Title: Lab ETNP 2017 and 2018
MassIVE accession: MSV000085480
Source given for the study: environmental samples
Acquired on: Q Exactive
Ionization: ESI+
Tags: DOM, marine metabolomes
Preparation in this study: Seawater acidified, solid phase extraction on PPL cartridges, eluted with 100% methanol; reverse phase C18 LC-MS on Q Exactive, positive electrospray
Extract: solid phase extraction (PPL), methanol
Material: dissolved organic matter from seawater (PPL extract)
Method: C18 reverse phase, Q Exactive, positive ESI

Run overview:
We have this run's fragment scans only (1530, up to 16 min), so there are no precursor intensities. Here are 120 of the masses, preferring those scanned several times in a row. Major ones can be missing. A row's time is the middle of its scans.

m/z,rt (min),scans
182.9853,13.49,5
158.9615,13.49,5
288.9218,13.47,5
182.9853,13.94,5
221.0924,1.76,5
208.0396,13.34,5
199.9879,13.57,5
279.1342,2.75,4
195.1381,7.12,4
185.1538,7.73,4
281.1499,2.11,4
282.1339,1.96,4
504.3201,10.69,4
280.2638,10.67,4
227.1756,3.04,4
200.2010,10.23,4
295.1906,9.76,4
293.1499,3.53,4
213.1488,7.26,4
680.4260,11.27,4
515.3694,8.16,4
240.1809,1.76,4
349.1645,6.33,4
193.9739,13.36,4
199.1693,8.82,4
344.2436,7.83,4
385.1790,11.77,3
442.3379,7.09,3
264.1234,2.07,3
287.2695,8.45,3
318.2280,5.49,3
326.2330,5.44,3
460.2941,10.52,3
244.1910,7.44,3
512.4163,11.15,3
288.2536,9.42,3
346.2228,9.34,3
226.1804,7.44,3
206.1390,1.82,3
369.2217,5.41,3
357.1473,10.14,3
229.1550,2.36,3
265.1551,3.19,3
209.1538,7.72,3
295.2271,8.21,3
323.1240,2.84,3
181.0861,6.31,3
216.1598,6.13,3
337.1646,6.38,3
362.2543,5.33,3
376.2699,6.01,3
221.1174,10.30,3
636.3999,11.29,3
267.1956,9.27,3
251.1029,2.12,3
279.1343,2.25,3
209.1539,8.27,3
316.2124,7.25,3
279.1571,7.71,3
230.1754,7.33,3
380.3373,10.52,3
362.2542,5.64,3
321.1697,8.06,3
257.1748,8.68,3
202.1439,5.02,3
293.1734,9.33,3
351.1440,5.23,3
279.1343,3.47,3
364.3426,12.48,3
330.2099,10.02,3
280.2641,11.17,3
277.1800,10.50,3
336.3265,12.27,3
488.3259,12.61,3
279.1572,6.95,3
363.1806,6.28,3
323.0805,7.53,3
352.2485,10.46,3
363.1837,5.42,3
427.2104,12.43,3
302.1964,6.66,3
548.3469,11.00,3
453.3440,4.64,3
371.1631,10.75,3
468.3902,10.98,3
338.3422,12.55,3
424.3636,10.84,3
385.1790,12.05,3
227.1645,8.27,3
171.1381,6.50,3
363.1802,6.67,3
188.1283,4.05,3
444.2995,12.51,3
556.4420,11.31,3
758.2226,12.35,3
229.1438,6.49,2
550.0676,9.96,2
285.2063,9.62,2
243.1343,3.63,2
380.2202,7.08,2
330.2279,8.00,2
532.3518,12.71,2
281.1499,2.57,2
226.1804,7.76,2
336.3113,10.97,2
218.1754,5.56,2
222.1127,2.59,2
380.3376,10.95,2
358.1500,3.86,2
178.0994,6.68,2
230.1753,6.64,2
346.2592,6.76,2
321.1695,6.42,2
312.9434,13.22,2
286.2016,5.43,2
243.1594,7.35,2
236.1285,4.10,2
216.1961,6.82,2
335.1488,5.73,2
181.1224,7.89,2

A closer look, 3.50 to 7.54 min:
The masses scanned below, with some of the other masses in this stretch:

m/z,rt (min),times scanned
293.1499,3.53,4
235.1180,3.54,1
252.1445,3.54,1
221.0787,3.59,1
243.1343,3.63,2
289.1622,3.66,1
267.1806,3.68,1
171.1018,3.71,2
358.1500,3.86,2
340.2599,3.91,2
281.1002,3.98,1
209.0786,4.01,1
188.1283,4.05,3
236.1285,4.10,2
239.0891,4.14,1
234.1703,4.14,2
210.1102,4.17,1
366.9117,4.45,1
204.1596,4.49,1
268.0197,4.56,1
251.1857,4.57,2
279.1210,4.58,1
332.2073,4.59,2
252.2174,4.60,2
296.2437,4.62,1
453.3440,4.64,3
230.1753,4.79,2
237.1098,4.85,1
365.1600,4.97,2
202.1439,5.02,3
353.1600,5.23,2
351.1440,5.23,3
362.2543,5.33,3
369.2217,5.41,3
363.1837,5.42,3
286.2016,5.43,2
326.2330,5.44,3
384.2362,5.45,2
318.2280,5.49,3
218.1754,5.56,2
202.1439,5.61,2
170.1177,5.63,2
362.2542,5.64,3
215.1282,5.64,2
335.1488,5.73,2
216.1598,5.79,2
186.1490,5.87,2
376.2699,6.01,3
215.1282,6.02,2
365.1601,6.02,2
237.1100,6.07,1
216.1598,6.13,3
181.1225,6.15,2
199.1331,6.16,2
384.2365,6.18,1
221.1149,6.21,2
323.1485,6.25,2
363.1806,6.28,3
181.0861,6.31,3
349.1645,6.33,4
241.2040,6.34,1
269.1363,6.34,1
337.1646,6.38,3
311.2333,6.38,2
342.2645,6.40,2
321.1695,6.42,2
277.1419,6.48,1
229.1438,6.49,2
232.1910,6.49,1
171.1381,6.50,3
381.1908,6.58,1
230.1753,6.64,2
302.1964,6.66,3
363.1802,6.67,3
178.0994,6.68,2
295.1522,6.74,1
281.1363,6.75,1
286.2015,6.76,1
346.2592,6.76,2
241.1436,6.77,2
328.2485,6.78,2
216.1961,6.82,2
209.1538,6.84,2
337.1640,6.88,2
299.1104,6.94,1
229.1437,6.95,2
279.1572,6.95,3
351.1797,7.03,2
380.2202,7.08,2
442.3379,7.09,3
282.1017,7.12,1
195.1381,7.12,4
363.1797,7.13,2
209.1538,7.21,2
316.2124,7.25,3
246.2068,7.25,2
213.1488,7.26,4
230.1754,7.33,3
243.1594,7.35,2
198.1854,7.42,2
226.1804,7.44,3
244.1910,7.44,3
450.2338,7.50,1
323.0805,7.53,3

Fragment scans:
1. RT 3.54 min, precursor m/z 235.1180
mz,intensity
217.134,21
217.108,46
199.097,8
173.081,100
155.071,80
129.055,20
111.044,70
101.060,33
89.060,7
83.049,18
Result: [M+H]+ of C10H18O6; best candidate, uncertain: 6-[2-(2-hydroxyethoxy)ethoxy]-6-oxohexanoic acid, O=C(O)CCCCC(=O)OCCOCCO. Confidence 0.53.
Ranked candidates for C10H18O6 [M+H]+:
  6-[2-(2-hydroxyethoxy)ethoxy]-6-oxohexanoic acid, O=C(O)CCCCC(=O)OCCOCCO 0.53
  bis(2-hydroxyethyl) hexanedioate, O=C(CCCCC(=O)OCCO)OCCO 0.18
  something else 0.29
Fragment ions:
  217.108 C10H17O5+ loss of H2O
  199.097 C10H15O4+ loss of 2 H2O
  173.081 C8H13O4+ loss of C2H6O2
  155.071 C8H11O3+
  129.055 C6H9O3+
  111.044 C6H7O2+
  101.060 C5H9O2+
  89.060 C4H9O2+
  83.049 C5H7O+

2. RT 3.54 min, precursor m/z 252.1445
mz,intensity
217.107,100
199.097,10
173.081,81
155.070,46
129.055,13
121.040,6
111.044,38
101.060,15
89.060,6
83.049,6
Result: Elutes with scan 1, and together they fit one molecule, C10H18O6, as [M+H]+ there and [M+NH4]+ here. [M+NH4]+ of C10H18O6; best candidate, uncertain: 6-[2-(2-hydroxyethoxy)ethoxy]-6-oxohexanoic acid, O=C(O)CCCCC(=O)OCCOCCO. Confidence 0.64.
Ranked candidates for C10H18O6 [M+NH4]+:
  6-[2-(2-hydroxyethoxy)ethoxy]-6-oxohexanoic acid, O=C(O)CCCCC(=O)OCCOCCO 0.64
  bis(2-hydroxyethyl) hexanedioate, O=C(CCCCC(=O)OCCO)OCCO 0.15
  something else 0.21
Fragment ions:
  217.107 C10H17O5+ loss of H2O + NH3
  199.097 C10H15O4+ loss of 2 H2O + NH3
  173.081 C8H13O4+
  155.070 C8H11O3+
  129.055 C6H9O3+
  111.044 C6H7O2+
  101.060 C5H9O2+
  89.060 C4H9O2+
  83.049 C5H7O+

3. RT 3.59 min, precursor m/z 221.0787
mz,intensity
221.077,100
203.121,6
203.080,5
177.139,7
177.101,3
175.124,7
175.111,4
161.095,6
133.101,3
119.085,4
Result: No annotation.

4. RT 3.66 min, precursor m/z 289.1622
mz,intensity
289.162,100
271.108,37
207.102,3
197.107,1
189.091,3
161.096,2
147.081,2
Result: Ion formula C12H26NaO6+; adduct and structure open. Another ion of the same compound would help confirm this.

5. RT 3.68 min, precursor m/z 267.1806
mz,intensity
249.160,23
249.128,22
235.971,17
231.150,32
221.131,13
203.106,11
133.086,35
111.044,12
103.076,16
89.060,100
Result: By mass alone: 133.086 C6H13O3+, 103.076 C5H11O2+, 89.060 C4H9O2+. Commonly read as 133.086 (polyethylene glycol unit), 89.060 (polyethylene glycol unit), though other structures fit.

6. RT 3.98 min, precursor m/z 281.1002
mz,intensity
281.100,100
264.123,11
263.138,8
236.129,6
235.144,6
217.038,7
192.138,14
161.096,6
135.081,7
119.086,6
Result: By mass alone: 135.081 C9H11O+, 119.086 C9H11+.

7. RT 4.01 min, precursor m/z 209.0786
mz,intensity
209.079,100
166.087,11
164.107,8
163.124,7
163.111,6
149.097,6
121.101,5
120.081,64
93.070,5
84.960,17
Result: By mass alone: 93.070 C7H9+.

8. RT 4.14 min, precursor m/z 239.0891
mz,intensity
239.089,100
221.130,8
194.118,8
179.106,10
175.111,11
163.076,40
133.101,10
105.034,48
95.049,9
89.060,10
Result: Likely formula C10H16O5 ([M+Na]+, ion C10H16NaO5+). This scan alone may not settle the call. Confidence 0.73.
Fragment ions:
  239.089 C10H16NaO5+ precursor
  163.076 C10H11O2+
  105.034 C7H5O+
  95.049 C6H7O+
  89.060 C4H9O2+

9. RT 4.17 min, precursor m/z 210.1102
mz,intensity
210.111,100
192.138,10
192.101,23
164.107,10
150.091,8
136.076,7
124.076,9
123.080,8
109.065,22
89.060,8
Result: Ion formula probably C9H17NNaO3+. Another ion of the same compound would help confirm this. Confidence 0.71.
Fragment ions:
  210.111 C9H17NNaO3+ precursor
  150.091 C9H12NO+
  136.076 C8H10NO+
  124.076 C7H10NO+
  123.080 C8H11O+
  109.065 C7H9O+
  89.060 C4H9O2+

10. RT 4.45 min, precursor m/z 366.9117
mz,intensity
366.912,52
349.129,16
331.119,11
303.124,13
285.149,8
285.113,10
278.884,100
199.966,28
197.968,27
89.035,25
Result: Likely metal adduct ion. Confidence 0.59.

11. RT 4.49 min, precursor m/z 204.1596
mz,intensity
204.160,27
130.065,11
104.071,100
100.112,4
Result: Likely formula C10H21NO3 ([M+H]+, ion C10H22NO3+). Confidence 0.88.
Fragment ions:
  204.160 C10H22NO3+ precursor
  104.071 C4H10NO2+

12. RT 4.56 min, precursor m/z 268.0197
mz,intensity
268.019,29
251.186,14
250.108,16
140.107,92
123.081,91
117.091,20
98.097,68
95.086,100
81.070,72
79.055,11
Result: Unknown.

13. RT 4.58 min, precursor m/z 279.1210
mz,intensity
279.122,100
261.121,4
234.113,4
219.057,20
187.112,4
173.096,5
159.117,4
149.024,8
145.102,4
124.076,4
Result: By mass alone: 159.117 C12H15+, 124.076 C7H10NO+.

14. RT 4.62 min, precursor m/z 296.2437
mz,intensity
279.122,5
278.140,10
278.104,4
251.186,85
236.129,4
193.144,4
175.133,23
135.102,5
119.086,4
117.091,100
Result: [M+NH4]+ of C14H30O5; best candidate, uncertain: CCOCC(C)OCC(C)OCC(C)OCC(C)O. Confidence 0.60.
Ranked candidates for C14H30O5 [M+NH4]+:
  CCOCC(C)OCC(C)OCC(C)OCC(C)O 0.60
  2-[2-[2-(2-ethoxypropoxy)propoxy]propoxy]propan-1-ol, CCOC(C)COC(C)COC(C)COC(C)CO 0.06
  something else 0.34
Fragment ions:
  251.186 C12H27O5+ loss of C2H7N
  193.144 C9H21O4+
  135.102 C6H15O3+
  117.091 C6H13O2+

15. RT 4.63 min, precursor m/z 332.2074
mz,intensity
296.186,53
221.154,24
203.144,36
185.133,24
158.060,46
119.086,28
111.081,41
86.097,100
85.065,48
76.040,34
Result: Likely formula C16H29NO6 ([M+H]+, ion C16H30NO6+). Confidence 0.85.
Fragment ions:
  296.186 C16H26NO4+ loss of 2 H2O
  221.154 C14H21O2+
  203.144 C14H19O+
  185.133 C14H17+
  158.060 C10H8NO+
  119.086 C9H11+
  111.081 C7H11O+
  86.097 C5H12N+
  85.065 C5H9O+
  76.040 C2H6NO2+

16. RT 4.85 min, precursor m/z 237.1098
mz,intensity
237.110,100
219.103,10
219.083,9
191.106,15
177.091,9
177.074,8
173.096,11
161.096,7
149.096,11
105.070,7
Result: Ion formula probably C11H18NaO4+. This scan alone may not settle the call. Confidence 0.83.
Fragment ions:
  237.110 C11H18NaO4+ precursor
  177.091 C11H13O2+
  161.096 C11H13O+
  149.096 C10H13O+
  105.070 C8H9+

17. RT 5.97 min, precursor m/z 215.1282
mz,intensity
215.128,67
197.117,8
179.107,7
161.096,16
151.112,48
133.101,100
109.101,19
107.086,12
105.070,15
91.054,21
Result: Formula C11H18O4, ion [M+H]+. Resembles 2-Undecenedioic acid (O=C(O)C=CCCCCCCCC(=O)O) but not peak for peak; possibly an isomer. Lipid shorthand: FA 11:2;O2.
Fragment ions:
  215.128 C11H19O4+ precursor
  151.112 C10H15O+ loss of CH2O2 + H2O
  133.101 C10H13+
  109.101 C8H13+
  107.086 C8H11+
  105.070 C8H9+
  91.054 C7H7+

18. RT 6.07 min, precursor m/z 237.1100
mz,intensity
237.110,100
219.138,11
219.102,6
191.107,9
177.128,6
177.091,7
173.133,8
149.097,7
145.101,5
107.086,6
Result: Appears at about the same time as scan 17, and the two masses fit one molecule, C11H18O4, as [M+H]+ there and [M+Na]+ here. That would make the ion C11H18NaO4+.
Fragment ions:
  237.110 C11H18NaO4+ precursor
  177.091 C11H13O2+
  149.097 C10H13O+
  145.101 C11H13+
  107.086 C8H11+

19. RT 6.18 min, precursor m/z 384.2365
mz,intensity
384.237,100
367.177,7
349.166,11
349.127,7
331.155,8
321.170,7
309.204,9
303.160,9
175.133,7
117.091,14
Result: Ion formula C18H35NNaO6+; adduct and structure open. Another ion of the same compound would help confirm this.

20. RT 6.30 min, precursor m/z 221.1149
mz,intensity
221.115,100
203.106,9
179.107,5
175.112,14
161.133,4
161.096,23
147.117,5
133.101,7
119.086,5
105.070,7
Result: Likely formula C11H18O3 ([M+Na]+, ion C11H18NaO3+). This scan alone may not settle the call. Confidence 0.77.
Fragment ions:
  221.115 C11H18NaO3+ precursor
  179.107 C11H15O2+
  161.096 C11H13O+
  147.117 C11H15+
  133.101 C10H13+
  119.086 C9H11+
  105.070 C8H9+

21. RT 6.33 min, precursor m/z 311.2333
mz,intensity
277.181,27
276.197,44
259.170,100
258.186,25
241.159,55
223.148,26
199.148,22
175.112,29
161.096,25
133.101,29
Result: Ion formula probably C17H31N2O3+. This scan alone may not settle the call. Confidence 0.76.
Fragment ions:
  276.197 C17H26NO2+ loss of H2O + NH3
  258.186 C17H24NO+ loss of 2 H2O + NH3
  199.148 C15H19+
  161.096 C11H13O+
  133.101 C10H13+

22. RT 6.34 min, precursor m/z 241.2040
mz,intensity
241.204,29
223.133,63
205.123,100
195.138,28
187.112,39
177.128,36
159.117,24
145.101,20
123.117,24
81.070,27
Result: Unknown.

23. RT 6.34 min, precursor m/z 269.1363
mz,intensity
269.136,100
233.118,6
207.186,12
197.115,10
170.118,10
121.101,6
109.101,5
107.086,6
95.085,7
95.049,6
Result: Ion formula probably C12H22NaO5+. Another ion of the same compound would help confirm this. Confidence 0.71.
Fragment ions:
  269.136 C12H22NaO5+ precursor
  197.115 C9H18NaO3+ loss of C3H4O2
  109.101 C8H13+
  107.086 C8H11+
  95.085 C7H11+
  95.049 C6H7O+

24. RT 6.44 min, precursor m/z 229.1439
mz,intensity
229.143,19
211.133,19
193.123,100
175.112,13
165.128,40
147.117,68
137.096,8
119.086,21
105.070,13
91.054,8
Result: A weak lead: FA 12:2;O2, C12H20O4, [M+H]+. Confidence 0.64.
Fragment ions:
  229.143 C12H21O4+ precursor
  211.133 C12H19O3+ loss of H2O
  193.123 C12H17O2+ loss of 2 H2O
  175.112 C12H15O+ loss of 3 H2O
  165.128 C11H17O+ loss of CH2O2 + H2O
  147.117 C11H15+
  137.096 C9H13O+ loss of C3H8O3
  119.086 C9H11+
  105.070 C8H9+
  91.054 C7H7+

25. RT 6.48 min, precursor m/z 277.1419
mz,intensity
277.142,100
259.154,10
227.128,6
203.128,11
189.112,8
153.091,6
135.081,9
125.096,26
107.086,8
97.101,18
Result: Ion formula probably C14H22NaO4+. Another ion of the same compound would help confirm this. Confidence 0.81.
Fragment ions:
  277.142 C14H22NaO4+ precursor
  227.128 C12H19O4+ loss of C2H3Na
  203.128 C10H19O4+ loss of C4H3Na
  189.112 C9H17O4+ loss of C5H5Na
  153.091 C9H13O2+
  135.081 C9H11O+
  125.096 C8H13O+
  107.086 C8H11+
  97.101 C7H13+

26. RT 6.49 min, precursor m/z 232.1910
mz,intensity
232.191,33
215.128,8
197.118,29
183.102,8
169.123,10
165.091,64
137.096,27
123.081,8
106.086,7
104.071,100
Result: Ion formula probably C12H26NO3+. Confidence 0.58.
Fragment ions:
  232.191 C12H26NO3+ precursor
  169.123 C10H17O2+
  137.096 C9H13O+
  123.081 C8H11O+
  106.086 C4H12NO2+
  104.071 C4H10NO2+

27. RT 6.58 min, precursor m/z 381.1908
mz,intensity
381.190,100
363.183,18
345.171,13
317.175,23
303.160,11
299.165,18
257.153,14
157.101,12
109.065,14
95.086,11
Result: Likely formula C20H28O7 ([M+H]+, ion C20H29O7+). Confidence 0.84.
Fragment ions:
  381.190 C20H29O7+ precursor
  317.175 C19H25O4+ loss of CH2O2 + H2O
  303.160 C18H23O4+ loss of C2H6O3
  299.165 C19H23O3+
  257.153 C17H21O2+
  157.101 C12H13+
  109.065 C7H9O+
  95.086 C7H11+

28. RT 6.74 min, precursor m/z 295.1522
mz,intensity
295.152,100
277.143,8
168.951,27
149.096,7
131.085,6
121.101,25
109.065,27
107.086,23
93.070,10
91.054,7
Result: Ion formula probably C14H24NaO5+. Another ion of the same compound would help confirm this. Confidence 0.69.
Fragment ions:
  295.152 C14H24NaO5+ precursor
  149.096 C10H13O+
  131.085 C10H11+
  109.065 C7H9O+
  107.086 C8H11+
  93.070 C7H9+
  91.054 C7H7+

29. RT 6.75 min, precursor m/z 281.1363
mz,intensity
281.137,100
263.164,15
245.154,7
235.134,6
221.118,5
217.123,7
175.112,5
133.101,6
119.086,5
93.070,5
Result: Ion formula C13H22NaO5+; adduct and structure open. Another ion of the same compound would help confirm this. Confidence 0.98.
Fragment ions:
  281.137 C13H22NaO5+ precursor
  221.118 C13H17O3+
  175.112 C12H15O+
  133.101 C10H13+
  119.086 C9H11+
  93.070 C7H9+

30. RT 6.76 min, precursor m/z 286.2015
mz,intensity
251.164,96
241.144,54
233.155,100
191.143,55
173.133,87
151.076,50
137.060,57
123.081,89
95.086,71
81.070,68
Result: Ion formula C15H28NO4+; adduct and structure open. This scan alone may not settle the call. Confidence 0.98.
Fragment ions:
  251.164 C15H23O3+ loss of H2O + NH3
  241.144 C13H21O4+ loss of C2H7N
  233.155 C15H21O2+ loss of 2 H2O + NH3
  191.143 C13H19O+
  173.133 C13H17+
  151.076 C9H11O2+
  137.060 C8H9O2+
  123.081 C8H11O+
  95.086 C7H11+
  81.070 C6H9+

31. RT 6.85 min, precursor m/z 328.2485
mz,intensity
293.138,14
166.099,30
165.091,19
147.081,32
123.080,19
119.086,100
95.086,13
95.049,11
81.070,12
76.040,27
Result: Likely formula C18H33NO4 ([M+H]+, ion C18H34NO4+). Confidence 0.97.
Fragment ions:
  166.099 C10H14O2+•
  165.091 C10H13O2+
  147.081 C10H11O+
  123.080 C8H11O+
  119.086 C9H11+
  95.086 C7H11+
  95.049 C6H7O+
  81.070 C6H9+
  76.040 C2H6NO2+

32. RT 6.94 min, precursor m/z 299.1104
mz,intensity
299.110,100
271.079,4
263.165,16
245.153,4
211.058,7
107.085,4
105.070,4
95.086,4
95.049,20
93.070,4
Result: Tentatively Triethyl citrate, CCOC(=O)CC(O)(CC(=O)OCC)C(=O)OCC or a related isomer (C12H20O7, [M+Na]+). Another ion of the same compound would help confirm this. Confidence 0.50.
Fragment ions:
  299.110 C12H20NaO7+ precursor
  271.079 C10H16NaO7+ loss of C2H4
  211.058 C8H12NaO5+ loss of C4H8O2
  107.085 C8H11+
  105.070 C8H9+
  95.086 C7H11+
  95.049 C6H7O+
  93.070 C7H9+

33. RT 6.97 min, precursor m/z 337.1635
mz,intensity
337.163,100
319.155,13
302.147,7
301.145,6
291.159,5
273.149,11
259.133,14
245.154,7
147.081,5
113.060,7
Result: Neutral losses: CH2O2 to 291.159. By mass alone: 113.060 C6H9O2+. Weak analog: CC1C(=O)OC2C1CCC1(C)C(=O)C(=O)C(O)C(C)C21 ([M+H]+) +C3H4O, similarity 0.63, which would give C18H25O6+.

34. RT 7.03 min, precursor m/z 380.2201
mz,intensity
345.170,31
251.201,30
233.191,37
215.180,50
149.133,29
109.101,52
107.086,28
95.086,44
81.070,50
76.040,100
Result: By mass alone: 149.133 C11H17+, 109.101 C8H13+, 107.086 C8H11+, 95.086 C7H11+, 81.070 C6H9+, 76.040 C2H6NO2+. Tentative formulas, best first: C17H35NO6P+, score 0.15.

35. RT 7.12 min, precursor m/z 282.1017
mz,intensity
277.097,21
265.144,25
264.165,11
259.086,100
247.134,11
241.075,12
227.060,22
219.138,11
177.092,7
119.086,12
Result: Likely metal adduct ion. Confidence 0.72.

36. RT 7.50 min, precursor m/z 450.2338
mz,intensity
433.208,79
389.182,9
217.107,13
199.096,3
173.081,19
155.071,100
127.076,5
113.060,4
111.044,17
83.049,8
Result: [M+NH4]+ of C20H32O10; best candidate, uncertain: 1,4,7,14,17,20-hexaoxacyclohexacosane-8,13,21,26-tetrone, O=C1CCCCC(=O)OCCOCCOC(=O)CCCCC(=O)OCCOCCO1. Confidence 0.59. Likely class: Carboxylic acids and derivatives.
Ranked candidates for C20H32O10 [M+NH4]+:
  1,4,7,14,17,20-hexaoxacyclohexacosane-8,13,21,26-tetrone, O=C1CCCCC(=O)OCCOCCOC(=O)CCCCC(=O)OCCOCCO1 0.59
  something else 0.41
Fragment ions:
  433.208 C20H33O10+ loss of NH3
  389.182 C18H29O9+ loss of C2H7NO
  217.107 C10H17O5+
  173.081 C8H13O4+
  155.071 C8H11O3+
  127.076 C7H11O2+
  113.060 C6H9O2+
  111.044 C6H7O2+
  83.049 C5H7O+

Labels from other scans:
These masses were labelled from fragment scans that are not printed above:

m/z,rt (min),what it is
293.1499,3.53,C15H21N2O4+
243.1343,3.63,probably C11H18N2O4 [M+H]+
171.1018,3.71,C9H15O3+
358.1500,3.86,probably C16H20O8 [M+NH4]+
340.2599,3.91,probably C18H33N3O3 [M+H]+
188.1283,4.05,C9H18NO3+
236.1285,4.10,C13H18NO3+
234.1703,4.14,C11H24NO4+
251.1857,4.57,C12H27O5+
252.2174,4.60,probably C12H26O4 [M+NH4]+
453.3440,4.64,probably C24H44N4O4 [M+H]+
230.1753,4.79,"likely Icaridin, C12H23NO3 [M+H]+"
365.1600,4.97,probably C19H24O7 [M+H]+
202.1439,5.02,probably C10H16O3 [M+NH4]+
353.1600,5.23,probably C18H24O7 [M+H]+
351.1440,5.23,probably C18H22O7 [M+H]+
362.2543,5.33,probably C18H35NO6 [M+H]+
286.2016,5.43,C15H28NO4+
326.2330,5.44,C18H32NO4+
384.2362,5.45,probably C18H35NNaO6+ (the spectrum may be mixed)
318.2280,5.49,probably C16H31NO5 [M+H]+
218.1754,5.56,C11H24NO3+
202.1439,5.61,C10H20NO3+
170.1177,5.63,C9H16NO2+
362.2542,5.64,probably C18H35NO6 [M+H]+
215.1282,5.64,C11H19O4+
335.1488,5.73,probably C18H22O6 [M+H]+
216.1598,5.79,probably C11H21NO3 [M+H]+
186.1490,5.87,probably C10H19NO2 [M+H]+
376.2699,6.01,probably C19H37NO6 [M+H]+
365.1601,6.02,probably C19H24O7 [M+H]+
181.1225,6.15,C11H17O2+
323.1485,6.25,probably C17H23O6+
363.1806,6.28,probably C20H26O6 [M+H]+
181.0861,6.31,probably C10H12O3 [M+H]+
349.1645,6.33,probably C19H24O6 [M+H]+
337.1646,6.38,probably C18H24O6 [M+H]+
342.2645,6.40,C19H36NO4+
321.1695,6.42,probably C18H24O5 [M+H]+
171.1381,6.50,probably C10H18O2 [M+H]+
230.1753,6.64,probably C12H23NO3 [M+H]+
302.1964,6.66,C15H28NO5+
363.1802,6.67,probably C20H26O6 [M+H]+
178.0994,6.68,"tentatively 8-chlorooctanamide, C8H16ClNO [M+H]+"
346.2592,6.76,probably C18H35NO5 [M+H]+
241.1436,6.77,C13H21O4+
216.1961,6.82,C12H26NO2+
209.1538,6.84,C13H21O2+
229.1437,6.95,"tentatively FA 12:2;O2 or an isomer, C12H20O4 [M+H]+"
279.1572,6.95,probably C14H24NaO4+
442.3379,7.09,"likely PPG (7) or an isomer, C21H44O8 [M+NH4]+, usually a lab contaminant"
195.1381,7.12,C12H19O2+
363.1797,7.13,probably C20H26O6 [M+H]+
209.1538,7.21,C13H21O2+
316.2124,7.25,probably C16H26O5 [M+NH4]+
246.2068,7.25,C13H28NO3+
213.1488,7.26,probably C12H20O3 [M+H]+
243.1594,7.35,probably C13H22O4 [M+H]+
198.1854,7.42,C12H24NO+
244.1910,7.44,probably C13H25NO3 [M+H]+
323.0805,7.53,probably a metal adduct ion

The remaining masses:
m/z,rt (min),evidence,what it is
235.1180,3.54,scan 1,"tentatively 6-[2-(2-hydroxyethoxy)ethoxy]-6-oxohexanoic acid, C10H18O6 [M+H]+, usually a lab contaminant"
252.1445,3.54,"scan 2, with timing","probably [M+NH4]+ of the molecule that gives 235.1180 (C10H18O6), usually a lab contaminant"
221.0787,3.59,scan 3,not assigned
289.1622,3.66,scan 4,probably C12H26NaO6+
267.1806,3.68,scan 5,not assigned
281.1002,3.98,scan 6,not assigned
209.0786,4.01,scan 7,not assigned
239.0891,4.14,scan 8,probably C10H16O5 [M+Na]+
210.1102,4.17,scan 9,tentatively C9H17NNaO3+
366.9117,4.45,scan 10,probably a metal adduct ion
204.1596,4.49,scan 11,probably C10H21NO3 [M+H]+
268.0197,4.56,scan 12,not assigned
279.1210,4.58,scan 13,not assigned
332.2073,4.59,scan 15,probably C16H29NO6 [M+H]+
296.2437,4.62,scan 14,"tentatively CCOCC(C)OCC(C)OCC(C)OCC(C)O, C14H30O5 [M+NH4]+, usually a lab contaminant"
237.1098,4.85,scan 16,tentatively C11H18NaO4+
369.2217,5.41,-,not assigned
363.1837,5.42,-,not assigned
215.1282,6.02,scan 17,"tentatively 2-Undecenedioic acid or an isomer, C11H18O4 [M+H]+"
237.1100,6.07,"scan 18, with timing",probably [M+Na]+ of the molecule that gives 215.1282 (tentatively 2-Undecenedioic acid or an isomer)
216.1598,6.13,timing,probably [M+NH4]+ of the molecule that gives 221.1149 (C11H18O3)
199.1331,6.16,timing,probably [M+H]+ of the molecule that gives 221.1149 (C11H18O3)
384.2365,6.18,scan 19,probably C18H35NNaO6+
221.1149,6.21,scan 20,probably C11H18O3 [M+Na]+
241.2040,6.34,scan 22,not assigned
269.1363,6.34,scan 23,tentatively C12H22NaO5+
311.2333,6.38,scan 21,tentatively C17H31N2O3+
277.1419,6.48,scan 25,tentatively C14H22NaO4+
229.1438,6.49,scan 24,"tentatively FA 12:2;O2, C12H20O4 [M+H]+"
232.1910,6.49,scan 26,tentatively C12H26NO3+
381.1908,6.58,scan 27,probably C20H28O7 [M+H]+
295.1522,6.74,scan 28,tentatively C14H24NaO5+
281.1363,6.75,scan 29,probably C13H22NaO5+
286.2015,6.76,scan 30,probably C15H28NO4+
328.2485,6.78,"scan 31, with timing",probably [M+H-H2O]+ of the molecule that gives 346.2592 (C18H35NO5)
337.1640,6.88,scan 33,not assigned
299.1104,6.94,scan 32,"tentatively Triethyl citrate or an isomer, C12H20O7 [M+Na]+, usually a lab contaminant"
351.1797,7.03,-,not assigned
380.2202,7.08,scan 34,not assigned
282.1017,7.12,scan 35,probably a metal adduct ion
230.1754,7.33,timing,probably [M+NH4]+ of the molecule that gives 213.1488 (C12H20O3)
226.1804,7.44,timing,probably [M+H-H2O]+ of the molecule that gives 244.1910 (C13H25NO3)
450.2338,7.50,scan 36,"tentatively 1,4,7,14,17,20-hexaoxacyclohexacosane-8,13,21,26-tetrone, C20H32O10 [M+NH4]+, usually a lab contaminant"

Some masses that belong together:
- At 3.54 min, 2 masses probably come from one molecule, tentatively 6-[2-(2-hydroxyethoxy)ethoxy]-6-oxohexanoic acid (C10H18O6), usually a lab contaminant: 235.1180 [M+H]+ and 252.1445 [M+NH4]+.
- At 6.02 min, 2 masses probably come from one molecule, tentatively 2-Undecenedioic acid or an isomer (C11H18O4): 215.1282 [M+H]+ and 237.1100 [M+Na]+.
- At 6.21 min, 3 masses probably come from one molecule, C11H18O3: 221.1149 [M+Na]+, 199.1331 [M+H]+ and 216.1598 [M+NH4]+.
- At 6.76 min, 2 masses probably come from one molecule, C18H35NO5: 346.2592 [M+H]+ and 328.2485 [M+H-H2O]+.
- At 7.26 min, 2 masses probably come from one molecule, C12H20O3: 213.1488 [M+H]+ and 230.1754 [M+NH4]+.
- At 7.44 min, 2 masses probably come from one molecule, C13H25NO3: 244.1910 [M+H]+ and 226.1804 [M+H-H2O]+.